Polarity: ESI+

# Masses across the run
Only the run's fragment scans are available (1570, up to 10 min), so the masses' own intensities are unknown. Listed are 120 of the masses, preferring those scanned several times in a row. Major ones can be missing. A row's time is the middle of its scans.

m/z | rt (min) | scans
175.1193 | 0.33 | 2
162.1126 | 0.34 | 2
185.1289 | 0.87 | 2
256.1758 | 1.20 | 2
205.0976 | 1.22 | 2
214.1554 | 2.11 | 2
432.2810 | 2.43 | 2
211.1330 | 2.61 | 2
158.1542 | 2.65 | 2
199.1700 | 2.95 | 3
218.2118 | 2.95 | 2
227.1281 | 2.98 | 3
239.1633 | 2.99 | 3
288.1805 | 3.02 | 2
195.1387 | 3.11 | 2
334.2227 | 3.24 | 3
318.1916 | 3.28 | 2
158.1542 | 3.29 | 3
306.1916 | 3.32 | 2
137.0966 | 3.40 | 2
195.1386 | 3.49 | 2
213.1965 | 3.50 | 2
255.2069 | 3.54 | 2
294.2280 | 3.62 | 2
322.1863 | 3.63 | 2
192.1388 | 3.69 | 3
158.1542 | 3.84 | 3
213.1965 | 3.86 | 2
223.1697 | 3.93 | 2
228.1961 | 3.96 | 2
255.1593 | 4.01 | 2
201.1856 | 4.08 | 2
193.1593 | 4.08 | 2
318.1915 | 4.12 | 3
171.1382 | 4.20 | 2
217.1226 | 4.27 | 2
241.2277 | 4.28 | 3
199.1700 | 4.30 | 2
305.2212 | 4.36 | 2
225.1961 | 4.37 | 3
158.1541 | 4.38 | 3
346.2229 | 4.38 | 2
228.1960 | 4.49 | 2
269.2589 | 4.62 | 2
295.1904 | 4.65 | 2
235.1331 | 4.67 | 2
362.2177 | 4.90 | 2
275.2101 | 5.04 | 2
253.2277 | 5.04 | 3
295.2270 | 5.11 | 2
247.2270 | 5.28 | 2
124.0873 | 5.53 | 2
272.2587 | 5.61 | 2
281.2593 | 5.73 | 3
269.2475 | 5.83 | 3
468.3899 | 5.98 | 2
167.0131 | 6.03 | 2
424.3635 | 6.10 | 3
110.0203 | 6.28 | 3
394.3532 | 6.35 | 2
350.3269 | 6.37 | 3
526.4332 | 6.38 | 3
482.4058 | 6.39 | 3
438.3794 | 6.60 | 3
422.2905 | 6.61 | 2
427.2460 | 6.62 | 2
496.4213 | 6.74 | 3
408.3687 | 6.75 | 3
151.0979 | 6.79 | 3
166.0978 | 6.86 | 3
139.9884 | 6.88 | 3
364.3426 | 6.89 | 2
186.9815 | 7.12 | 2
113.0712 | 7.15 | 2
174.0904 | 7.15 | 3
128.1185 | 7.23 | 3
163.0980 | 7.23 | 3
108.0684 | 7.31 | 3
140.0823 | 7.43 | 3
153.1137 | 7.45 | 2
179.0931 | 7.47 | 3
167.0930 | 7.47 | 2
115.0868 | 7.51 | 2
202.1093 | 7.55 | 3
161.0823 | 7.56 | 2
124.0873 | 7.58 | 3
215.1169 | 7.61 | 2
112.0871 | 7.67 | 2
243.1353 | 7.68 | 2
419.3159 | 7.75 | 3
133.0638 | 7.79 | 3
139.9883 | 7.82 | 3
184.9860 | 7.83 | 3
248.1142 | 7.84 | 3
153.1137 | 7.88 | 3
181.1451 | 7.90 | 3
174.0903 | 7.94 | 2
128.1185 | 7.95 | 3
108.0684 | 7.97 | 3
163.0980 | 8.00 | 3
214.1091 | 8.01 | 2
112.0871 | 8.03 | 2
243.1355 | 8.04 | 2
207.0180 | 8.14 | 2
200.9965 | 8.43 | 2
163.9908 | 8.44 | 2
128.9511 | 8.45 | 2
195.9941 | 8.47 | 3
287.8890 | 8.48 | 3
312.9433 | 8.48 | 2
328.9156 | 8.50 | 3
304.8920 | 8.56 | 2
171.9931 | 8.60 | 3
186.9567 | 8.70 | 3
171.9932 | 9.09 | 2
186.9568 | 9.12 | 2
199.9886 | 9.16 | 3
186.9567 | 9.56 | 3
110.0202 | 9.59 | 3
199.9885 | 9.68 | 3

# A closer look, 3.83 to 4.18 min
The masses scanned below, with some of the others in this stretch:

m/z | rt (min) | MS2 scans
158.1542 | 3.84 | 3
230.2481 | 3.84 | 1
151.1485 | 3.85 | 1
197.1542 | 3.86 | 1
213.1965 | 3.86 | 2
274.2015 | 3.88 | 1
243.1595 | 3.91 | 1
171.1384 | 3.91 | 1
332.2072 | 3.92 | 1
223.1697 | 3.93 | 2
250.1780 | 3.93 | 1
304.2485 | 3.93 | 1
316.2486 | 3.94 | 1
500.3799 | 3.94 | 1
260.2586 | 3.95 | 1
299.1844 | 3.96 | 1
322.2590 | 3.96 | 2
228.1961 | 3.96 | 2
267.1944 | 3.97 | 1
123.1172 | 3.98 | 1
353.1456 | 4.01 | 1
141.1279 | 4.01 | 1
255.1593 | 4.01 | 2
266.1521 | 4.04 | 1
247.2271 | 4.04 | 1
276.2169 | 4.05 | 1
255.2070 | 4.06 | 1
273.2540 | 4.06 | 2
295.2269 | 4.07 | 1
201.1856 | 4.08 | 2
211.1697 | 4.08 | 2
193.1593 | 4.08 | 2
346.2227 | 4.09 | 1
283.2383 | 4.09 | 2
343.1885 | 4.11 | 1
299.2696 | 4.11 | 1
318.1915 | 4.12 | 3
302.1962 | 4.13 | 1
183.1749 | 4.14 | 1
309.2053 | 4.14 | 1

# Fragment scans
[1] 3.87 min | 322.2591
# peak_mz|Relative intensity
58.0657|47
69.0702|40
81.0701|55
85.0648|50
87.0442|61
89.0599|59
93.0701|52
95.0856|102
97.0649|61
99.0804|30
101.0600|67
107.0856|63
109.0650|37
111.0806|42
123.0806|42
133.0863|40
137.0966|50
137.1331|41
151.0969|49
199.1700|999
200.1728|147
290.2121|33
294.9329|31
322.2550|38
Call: Ion formula C16H36NO5+; adduct and structure open. Much of the strong signal is not assigned to this ion.

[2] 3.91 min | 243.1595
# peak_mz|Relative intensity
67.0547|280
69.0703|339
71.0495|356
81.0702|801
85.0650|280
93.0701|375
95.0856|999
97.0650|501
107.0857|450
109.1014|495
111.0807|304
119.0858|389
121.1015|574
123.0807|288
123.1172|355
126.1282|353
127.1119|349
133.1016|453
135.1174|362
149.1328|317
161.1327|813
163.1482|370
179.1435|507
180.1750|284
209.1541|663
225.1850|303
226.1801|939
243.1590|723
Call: Mass differences fit CH2O2 + H2O to 179.1435. Fragments with one fitting formula: 163.1482 C12H19+, 149.1328 C11H17+, 135.1174 C10H15+, 127.1119 C8H15O+, 126.1282 C8H16N+, 123.1172 C9H15+, 123.0807 C8H11O+, 121.1015 C9H13+, 111.0807 C7H11O+, 109.1014 C8H13+, 107.0857 C8H11+, 97.0650 C6H9O+, 95.0856 C7H11+, 93.0701 C7H9+, 85.0650 C5H9O+, 81.0702 C6H9+, 71.0495 C4H7O+, 69.0703 C5H9+, 67.0547 C5H7+. No confident formula. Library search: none.

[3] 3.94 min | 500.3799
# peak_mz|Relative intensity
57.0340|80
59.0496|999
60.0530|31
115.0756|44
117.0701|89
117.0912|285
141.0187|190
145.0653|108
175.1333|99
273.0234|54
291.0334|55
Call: [M+NH4]+ of C24H50O9; best candidate, uncertain: PPG (8), CC(O)COC(C)COC(C)COC(C)COC(C)COC(C)COC(C)COC(C)CO. Estimated probability 0.69. Class: Organooxygen compounds.
Structure candidates for C24H50O9 [M+NH4]+, most likely first: PPG (8), CC(O)COC(C)COC(C)COC(C)COC(C)COC(C)COC(C)COC(C)CO 0.69; CC(O)COC(C)COC(C)COC(C)COCC(C)OCC(C)OCC(C)OCC(C)O 0.06; not listed 0.25
Fragment ions: 175.1333 C9H19O3+; 145.0653 C10H9O+; 141.0187 C6H5O4+; 117.0912 C6H13O2+; 117.0701 C9H9+; 115.0756 C6H11O2+; 59.0496 C3H7O+; 57.0340 C3H5O+

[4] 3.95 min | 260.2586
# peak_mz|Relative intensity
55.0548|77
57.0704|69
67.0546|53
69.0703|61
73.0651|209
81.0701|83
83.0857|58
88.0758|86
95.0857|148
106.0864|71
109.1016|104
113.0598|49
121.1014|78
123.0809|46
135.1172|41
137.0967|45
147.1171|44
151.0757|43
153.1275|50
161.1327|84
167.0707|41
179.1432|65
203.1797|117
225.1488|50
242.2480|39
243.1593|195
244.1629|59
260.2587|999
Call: Ion formula probably C15H34NO2+. Estimated probability 0.88.
Fragment ions: 260.2587 C15H34NO2+ (precursor); 242.2480 C15H32NO+; 135.1172 C10H15+; 121.1014 C9H13+; 109.1016 C8H13+; 106.0864 C4H12NO2+; 95.0857 C7H11+; 88.0758 C4H10NO+; 83.0857 C6H11+; 81.0701 C6H9+; 73.0651 C4H9O+; 69.0703 C5H9+; 67.0546 C5H7+; 57.0704 C4H9+; 55.0548 C4H7+

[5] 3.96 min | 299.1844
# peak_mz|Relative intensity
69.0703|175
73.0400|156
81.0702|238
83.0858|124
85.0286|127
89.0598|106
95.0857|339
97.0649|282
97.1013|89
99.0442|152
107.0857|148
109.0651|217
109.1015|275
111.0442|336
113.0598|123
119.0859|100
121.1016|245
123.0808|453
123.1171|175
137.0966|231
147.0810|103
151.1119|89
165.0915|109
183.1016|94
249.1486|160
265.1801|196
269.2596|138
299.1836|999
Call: Ion formula probably C14H28NaO5+. This ion alone may not settle the call. Estimated probability 0.55.
Fragment ions: 299.1836 C14H28NaO5+ (precursor); 151.1119 C10H15O+; 147.0810 C10H11O+; 137.0966 C9H13O+; 123.1171 C9H15+; 123.0808 C8H11O+; 121.1016 C9H13+; 119.0859 C9H11+; 113.0598 C6H9O2+; 111.0442 C6H7O2+; 109.1015 C8H13+; 109.0651 C7H9O+; 107.0857 C8H11+; 99.0442 C5H7O2+; 97.1013 C7H13+; 97.0649 C6H9O+; 95.0857 C7H11+; 89.0598 C4H9O2+; 85.0286 C4H5O2+; 83.0858 C6H11+; 81.0702 C6H9+; 69.0703 C5H9+

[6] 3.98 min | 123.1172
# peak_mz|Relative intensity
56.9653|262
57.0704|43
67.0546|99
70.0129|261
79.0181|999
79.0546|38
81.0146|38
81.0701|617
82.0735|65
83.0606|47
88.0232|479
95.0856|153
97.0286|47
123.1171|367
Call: Ion formula probably C9H15+.

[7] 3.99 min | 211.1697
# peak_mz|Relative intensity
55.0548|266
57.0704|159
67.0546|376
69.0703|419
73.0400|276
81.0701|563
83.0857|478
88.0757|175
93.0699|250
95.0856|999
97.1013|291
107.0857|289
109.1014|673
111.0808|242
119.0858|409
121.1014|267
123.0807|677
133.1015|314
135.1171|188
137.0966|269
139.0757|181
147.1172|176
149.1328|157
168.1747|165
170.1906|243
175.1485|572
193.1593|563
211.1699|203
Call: C13H23O2+; most likely C13H22O2 as [M+H]+. No structure assigned. Estimated probability 0.79.
Fragment ions: 211.1699 C13H23O2+ (precursor); 193.1593 C13H21O+; 175.1485 C13H19+; 149.1328 C11H17+; 147.1172 C11H15+; 139.0757 C8H11O2+; 137.0966 C9H13O+; 135.1171 C10H15+; 133.1015 C10H13+; 123.0807 C8H11O+; 121.1014 C9H13+; 111.0808 C7H11O+; 109.1014 C8H13+; 107.0857 C8H11+; 97.1013 C7H13+; 95.0856 C7H11+; 93.0699 C7H9+; 83.0857 C6H11+; 81.0701 C6H9+; 69.0703 C5H9+; 67.0546 C5H7+; 57.0704 C4H9+; 55.0548 C4H7+

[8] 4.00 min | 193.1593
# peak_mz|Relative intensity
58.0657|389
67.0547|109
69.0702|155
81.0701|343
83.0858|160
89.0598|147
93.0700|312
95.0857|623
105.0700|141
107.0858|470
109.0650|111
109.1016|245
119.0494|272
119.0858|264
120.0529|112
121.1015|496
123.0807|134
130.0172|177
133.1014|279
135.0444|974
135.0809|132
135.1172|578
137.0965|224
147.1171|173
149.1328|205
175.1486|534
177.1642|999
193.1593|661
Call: Elutes with scan 7, and the two masses fit one molecule, C13H22O2, as [M+H]+ there and [M+H-H2O]+ here. The ion is then C13H21O+.
Fragment ions: 193.1593 C13H21O+ (precursor); 175.1486 C13H19+; 149.1328 C11H17+; 147.1171 C11H15+; 137.0965 C9H13O+; 135.1172 C10H15+; 135.0809 C9H11O+; 133.1014 C10H13+; 123.0807 C8H11O+; 121.1015 C9H13+; 119.0858 C9H11+; 109.1016 C8H13+; 109.0650 C7H9O+; 107.0858 C8H11+; 105.0700 C8H9+; 95.0857 C7H11+; 93.0700 C7H9+; 83.0858 C6H11+; 81.0701 C6H9+; 69.0702 C5H9+; 67.0547 C5H7+

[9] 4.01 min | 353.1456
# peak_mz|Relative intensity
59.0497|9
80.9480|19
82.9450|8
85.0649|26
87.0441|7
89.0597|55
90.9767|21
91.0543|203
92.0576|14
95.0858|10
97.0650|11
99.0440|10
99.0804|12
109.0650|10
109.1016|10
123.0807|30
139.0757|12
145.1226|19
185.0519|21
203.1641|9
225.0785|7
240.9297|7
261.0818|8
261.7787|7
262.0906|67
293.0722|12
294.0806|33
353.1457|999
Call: [M]+ of C25H22P, probably Benzyltriphenylphosphonium, c1ccc(C[P+](c2ccccc2)(c2ccccc2)c2ccccc2)cc1.

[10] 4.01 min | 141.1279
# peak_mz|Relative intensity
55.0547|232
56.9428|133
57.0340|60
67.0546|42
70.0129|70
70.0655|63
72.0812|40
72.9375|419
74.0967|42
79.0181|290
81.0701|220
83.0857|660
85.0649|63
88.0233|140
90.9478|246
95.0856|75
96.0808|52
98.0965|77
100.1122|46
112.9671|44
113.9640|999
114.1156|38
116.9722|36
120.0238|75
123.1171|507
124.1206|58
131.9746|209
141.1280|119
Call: C9H17O+; most likely C9H16O as [M+H]+. No structure assigned. Much of the strong signal is not assigned to this ion.

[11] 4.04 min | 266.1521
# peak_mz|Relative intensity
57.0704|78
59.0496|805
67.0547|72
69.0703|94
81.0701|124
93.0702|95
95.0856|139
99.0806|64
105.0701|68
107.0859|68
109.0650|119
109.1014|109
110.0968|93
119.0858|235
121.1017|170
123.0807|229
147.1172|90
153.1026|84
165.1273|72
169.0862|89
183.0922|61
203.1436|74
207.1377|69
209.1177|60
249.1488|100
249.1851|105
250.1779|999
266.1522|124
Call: Ion formula C13H25KNO2+; adduct and structure open. Estimated probability 0.94. Class: Fatty Acyls. This ion alone may not settle the call.
Fragment ions: 266.1522 C13H25KNO2+ (precursor); 165.1273 C11H17O+; 147.1172 C11H15+; 123.0807 C8H11O+; 121.1017 C9H13+; 119.0858 C9H11+; 110.0968 C7H12N+; 109.1014 C8H13+; 109.0650 C7H9O+; 107.0859 C8H11+; 105.0701 C8H9+; 99.0806 C6H11O+; 95.0856 C7H11+; 93.0702 C7H9+; 81.0701 C6H9+; 69.0703 C5H9+; 67.0547 C5H7+; 59.0496 C3H7O+; 57.0704 C4H9+

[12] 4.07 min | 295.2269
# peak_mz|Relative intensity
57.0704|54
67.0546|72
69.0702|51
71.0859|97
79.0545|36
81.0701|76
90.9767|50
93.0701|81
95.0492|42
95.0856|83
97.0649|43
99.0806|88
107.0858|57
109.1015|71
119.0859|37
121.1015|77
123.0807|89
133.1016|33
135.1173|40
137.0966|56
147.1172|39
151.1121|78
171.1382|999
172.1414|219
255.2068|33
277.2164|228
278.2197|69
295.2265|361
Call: Ion formula C18H31O3+; adduct and structure open. Estimated probability 1.00.
Fragment ions: 295.2265 C18H31O3+ (precursor); 277.2164 C18H29O2+; 171.1382 C10H19O2+; 151.1121 C10H15O+; 137.0966 C9H13O+; 123.0807 C8H11O+; 121.1015 C9H13+; 109.1015 C8H13+; 107.0858 C8H11+; 99.0806 C6H11O+; 97.0649 C6H9O+; 95.0856 C7H11+; 95.0492 C6H7O+; 93.0701 C7H9+; 81.0701 C6H9+; 71.0859 C5H11+; 69.0702 C5H9+; 67.0546 C5H7+; 57.0704 C4H9+

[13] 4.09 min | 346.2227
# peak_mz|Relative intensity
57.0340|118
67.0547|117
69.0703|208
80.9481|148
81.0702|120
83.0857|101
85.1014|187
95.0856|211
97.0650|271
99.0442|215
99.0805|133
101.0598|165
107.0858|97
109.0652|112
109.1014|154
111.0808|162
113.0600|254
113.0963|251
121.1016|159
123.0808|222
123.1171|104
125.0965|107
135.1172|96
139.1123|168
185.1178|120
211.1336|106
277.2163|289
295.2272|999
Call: C17H32NO6+; most likely C17H28O6 as [M+NH4]+. No structure assigned. This scan alone may not settle the call. Estimated probability 0.80.
Fragment ions: 211.1336 C12H19O3+; 185.1178 C10H17O3+; 139.1123 C9H15O+; 135.1172 C10H15+; 125.0965 C8H13O+; 123.1171 C9H15+; 123.0808 C8H11O+; 121.1016 C9H13+; 113.0963 C7H13O+; 113.0600 C6H9O2+; 111.0808 C7H11O+; 109.1014 C8H13+; 109.0652 C7H9O+; 107.0858 C8H11+; 101.0598 C5H9O2+; 99.0805 C6H11O+; 99.0442 C5H7O2+; 97.0650 C6H9O+; 95.0856 C7H11+; 85.1014 C6H13+; 83.0857 C6H11+; 81.0702 C6H9+; 69.0703 C5H9+; 67.0547 C5H7+; 57.0340 C3H5O+

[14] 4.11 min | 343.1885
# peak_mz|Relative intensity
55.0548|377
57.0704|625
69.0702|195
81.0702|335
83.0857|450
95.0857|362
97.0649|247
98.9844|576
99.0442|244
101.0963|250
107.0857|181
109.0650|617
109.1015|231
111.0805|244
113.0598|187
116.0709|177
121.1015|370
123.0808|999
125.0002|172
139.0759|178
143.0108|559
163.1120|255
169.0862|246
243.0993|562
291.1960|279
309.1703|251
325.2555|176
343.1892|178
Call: C16H32KO5+; most likely C16H32O5 as [M+K]+. No structure assigned. Estimated probability 0.86. Class: Fatty Acyls. This ion alone may not settle the call.
Fragment ions: 343.1892 C16H32KO5+ (precursor); 243.0993 C10H20KO4+; 169.0862 C9H13O3+; 163.1120 C11H15O+; 143.0108 C4H8KO3+; 139.0759 C8H11O2+; 125.0002 C4H6KO2+; 123.0808 C8H11O+; 121.1015 C9H13+; 113.0598 C6H9O2+; 111.0805 C7H11O+; 109.1015 C8H13+; 109.0650 C7H9O+; 107.0857 C8H11+; 101.0963 C6H13O+; 99.0442 C5H7O2+; 98.9844 C2H4KO2+; 97.0649 C6H9O+; 95.0857 C7H11+; 83.0857 C6H11+; 81.0702 C6H9+; 69.0702 C5H9+; 57.0704 C4H9+; 55.0548 C4H7+

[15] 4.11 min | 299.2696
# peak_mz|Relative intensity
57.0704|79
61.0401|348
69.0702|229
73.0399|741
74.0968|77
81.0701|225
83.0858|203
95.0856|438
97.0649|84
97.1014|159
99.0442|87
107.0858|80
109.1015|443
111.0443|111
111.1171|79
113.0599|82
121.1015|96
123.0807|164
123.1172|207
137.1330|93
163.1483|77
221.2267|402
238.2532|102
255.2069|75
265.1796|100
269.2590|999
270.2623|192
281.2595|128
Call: Ion formula C17H35N2O2+; adduct and structure open. This scan alone may not settle the call. Estimated probability 0.92.
Fragment ions: 281.2595 C17H33N2O+; 269.2590 C16H33N2O+; 255.2069 C14H27N2O2+; 238.2532 C16H32N+; 221.2267 C16H29+; 163.1483 C12H19+; 137.1330 C10H17+; 123.1172 C9H15+; 123.0807 C8H11O+; 121.1015 C9H13+; 113.0599 C6H9O2+; 111.1171 C8H15+; 111.0443 C6H7O2+; 109.1015 C8H13+; 107.0858 C8H11+; 99.0442 C5H7O2+; 97.1014 C7H13+; 97.0649 C6H9O+; 95.0856 C7H11+; 83.0858 C6H11+; 81.0701 C6H9+; 74.0968 C4H12N+; 73.0399 C2H5N2O+; 69.0702 C5H9+; 57.0704 C4H9+

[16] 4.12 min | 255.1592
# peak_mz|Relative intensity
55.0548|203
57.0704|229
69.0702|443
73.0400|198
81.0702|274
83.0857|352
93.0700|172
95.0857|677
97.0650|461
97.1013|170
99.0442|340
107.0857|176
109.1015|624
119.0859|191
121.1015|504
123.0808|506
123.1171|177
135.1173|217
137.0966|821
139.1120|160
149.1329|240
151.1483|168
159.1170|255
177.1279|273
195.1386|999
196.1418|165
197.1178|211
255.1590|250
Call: Ion formula C14H23O4+; adduct and structure open. Estimated probability 0.97.
Fragment ions: 255.1590 C14H23O4+ (precursor); 197.1178 C11H17O3+; 195.1386 C12H19O2+; 177.1279 C12H17O+; 159.1170 C12H15+; 151.1483 C11H19+; 149.1329 C11H17+; 139.1120 C9H15O+; 137.0966 C9H13O+; 135.1173 C10H15+; 123.1171 C9H15+; 123.0808 C8H11O+; 121.1015 C9H13+; 119.0859 C9H11+; 109.1015 C8H13+; 107.0857 C8H11+; 99.0442 C5H7O2+; 97.1013 C7H13+; 97.0650 C6H9O+; 95.0857 C7H11+; 93.0700 C7H9+; 83.0857 C6H11+; 81.0702 C6H9+; 69.0702 C5H9+; 57.0704 C4H9+; 55.0548 C4H7+

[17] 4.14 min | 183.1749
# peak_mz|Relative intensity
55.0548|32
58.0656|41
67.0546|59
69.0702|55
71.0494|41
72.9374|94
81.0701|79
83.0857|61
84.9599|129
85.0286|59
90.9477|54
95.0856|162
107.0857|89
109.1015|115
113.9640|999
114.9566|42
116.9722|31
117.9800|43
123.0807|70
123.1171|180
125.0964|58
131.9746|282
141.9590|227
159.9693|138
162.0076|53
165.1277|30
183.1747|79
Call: C12H23O+; most likely C12H22O as [M+H]+. No structure assigned. Much of the strong signal is not assigned to this ion.

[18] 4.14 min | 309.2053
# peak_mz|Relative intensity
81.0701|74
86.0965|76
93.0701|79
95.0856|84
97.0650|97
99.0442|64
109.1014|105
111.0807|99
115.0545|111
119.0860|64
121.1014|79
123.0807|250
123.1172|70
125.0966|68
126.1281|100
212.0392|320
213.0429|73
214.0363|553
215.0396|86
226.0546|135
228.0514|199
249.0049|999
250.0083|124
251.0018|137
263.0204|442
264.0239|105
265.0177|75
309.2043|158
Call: Fragments with one fitting formula: 126.1281 C8H16N+, 125.0966 C8H13O+, 123.1172 C9H15+, 123.0807 C8H11O+, 121.1014 C9H13+, 119.0860 C9H11+, 111.0807 C7H11O+, 109.1014 C8H13+, 99.0442 C5H7O2+, 97.0650 C6H9O+, 95.0856 C7H11+, 93.0701 C7H9+, 86.0965 C5H12N+, 81.0701 C6H9+. No confident formula. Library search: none.

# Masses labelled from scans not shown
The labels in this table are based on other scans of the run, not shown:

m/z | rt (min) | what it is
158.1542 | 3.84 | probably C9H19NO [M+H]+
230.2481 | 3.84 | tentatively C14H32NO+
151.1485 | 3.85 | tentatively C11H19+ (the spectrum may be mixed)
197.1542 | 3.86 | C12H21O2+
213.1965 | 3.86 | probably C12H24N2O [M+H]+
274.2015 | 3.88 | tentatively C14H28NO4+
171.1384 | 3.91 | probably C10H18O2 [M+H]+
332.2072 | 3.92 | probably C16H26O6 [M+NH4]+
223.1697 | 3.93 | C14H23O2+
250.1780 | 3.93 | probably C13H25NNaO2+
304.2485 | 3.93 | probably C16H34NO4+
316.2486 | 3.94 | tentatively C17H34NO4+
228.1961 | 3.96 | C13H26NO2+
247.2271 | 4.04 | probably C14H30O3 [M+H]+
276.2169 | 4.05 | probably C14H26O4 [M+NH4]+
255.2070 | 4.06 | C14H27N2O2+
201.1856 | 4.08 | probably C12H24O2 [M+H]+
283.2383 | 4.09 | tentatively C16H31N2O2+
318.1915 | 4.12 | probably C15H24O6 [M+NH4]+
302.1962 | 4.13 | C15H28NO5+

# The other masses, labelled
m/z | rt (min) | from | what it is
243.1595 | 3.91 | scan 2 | unknown
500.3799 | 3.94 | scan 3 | tentatively PPG (8), C24H50O9 [M+NH4]+, usually a lab contaminant
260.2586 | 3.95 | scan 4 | tentatively C15H34NO2+
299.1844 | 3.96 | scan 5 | tentatively C14H28NaO5+
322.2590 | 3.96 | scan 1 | probably C16H36NO5+ (the spectrum may be mixed)
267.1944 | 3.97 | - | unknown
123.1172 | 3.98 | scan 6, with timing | probably [M+H-H2O]+ of the molecule that gives 141.1279 (C9H16O)
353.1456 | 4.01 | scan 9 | likely Benzyltriphenylphosphonium, C25H22P [M]+, usually a lab contaminant
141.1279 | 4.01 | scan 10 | probably C9H16O [M+H]+ (the spectrum may be mixed)
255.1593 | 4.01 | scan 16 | C14H23O4+
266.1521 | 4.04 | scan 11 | probably C13H25KNO2+
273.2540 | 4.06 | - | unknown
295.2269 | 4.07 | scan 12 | C18H31O3+
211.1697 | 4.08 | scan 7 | probably C13H22O2 [M+H]+
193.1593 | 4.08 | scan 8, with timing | probably [M+H-H2O]+ of the molecule that gives 211.1697 (C13H22O2)
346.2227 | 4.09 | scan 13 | probably C17H28O6 [M+NH4]+
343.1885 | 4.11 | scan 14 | probably C16H32O5 [M+K]+
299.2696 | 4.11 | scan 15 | probably C17H35N2O2+
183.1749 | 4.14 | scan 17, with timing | probably [M+H-H2O]+ of the molecule that gives 201.1856 (C12H24O2)
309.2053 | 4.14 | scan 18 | unknown

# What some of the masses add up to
- At 4.01 min, 2 masses probably come from one molecule, C9H16O: 141.1279 [M+H]+ and 123.1172 [M+H-H2O]+.
- At 4.08 min, 2 masses probably come from one molecule, C12H24O2: 201.1856 [M+H]+ and 183.1749 [M+H-H2O]+.
- At 4.08 min, 2 masses probably come from one molecule, C13H22O2: 211.1697 [M+H]+ and 193.1593 [M+H-H2O]+.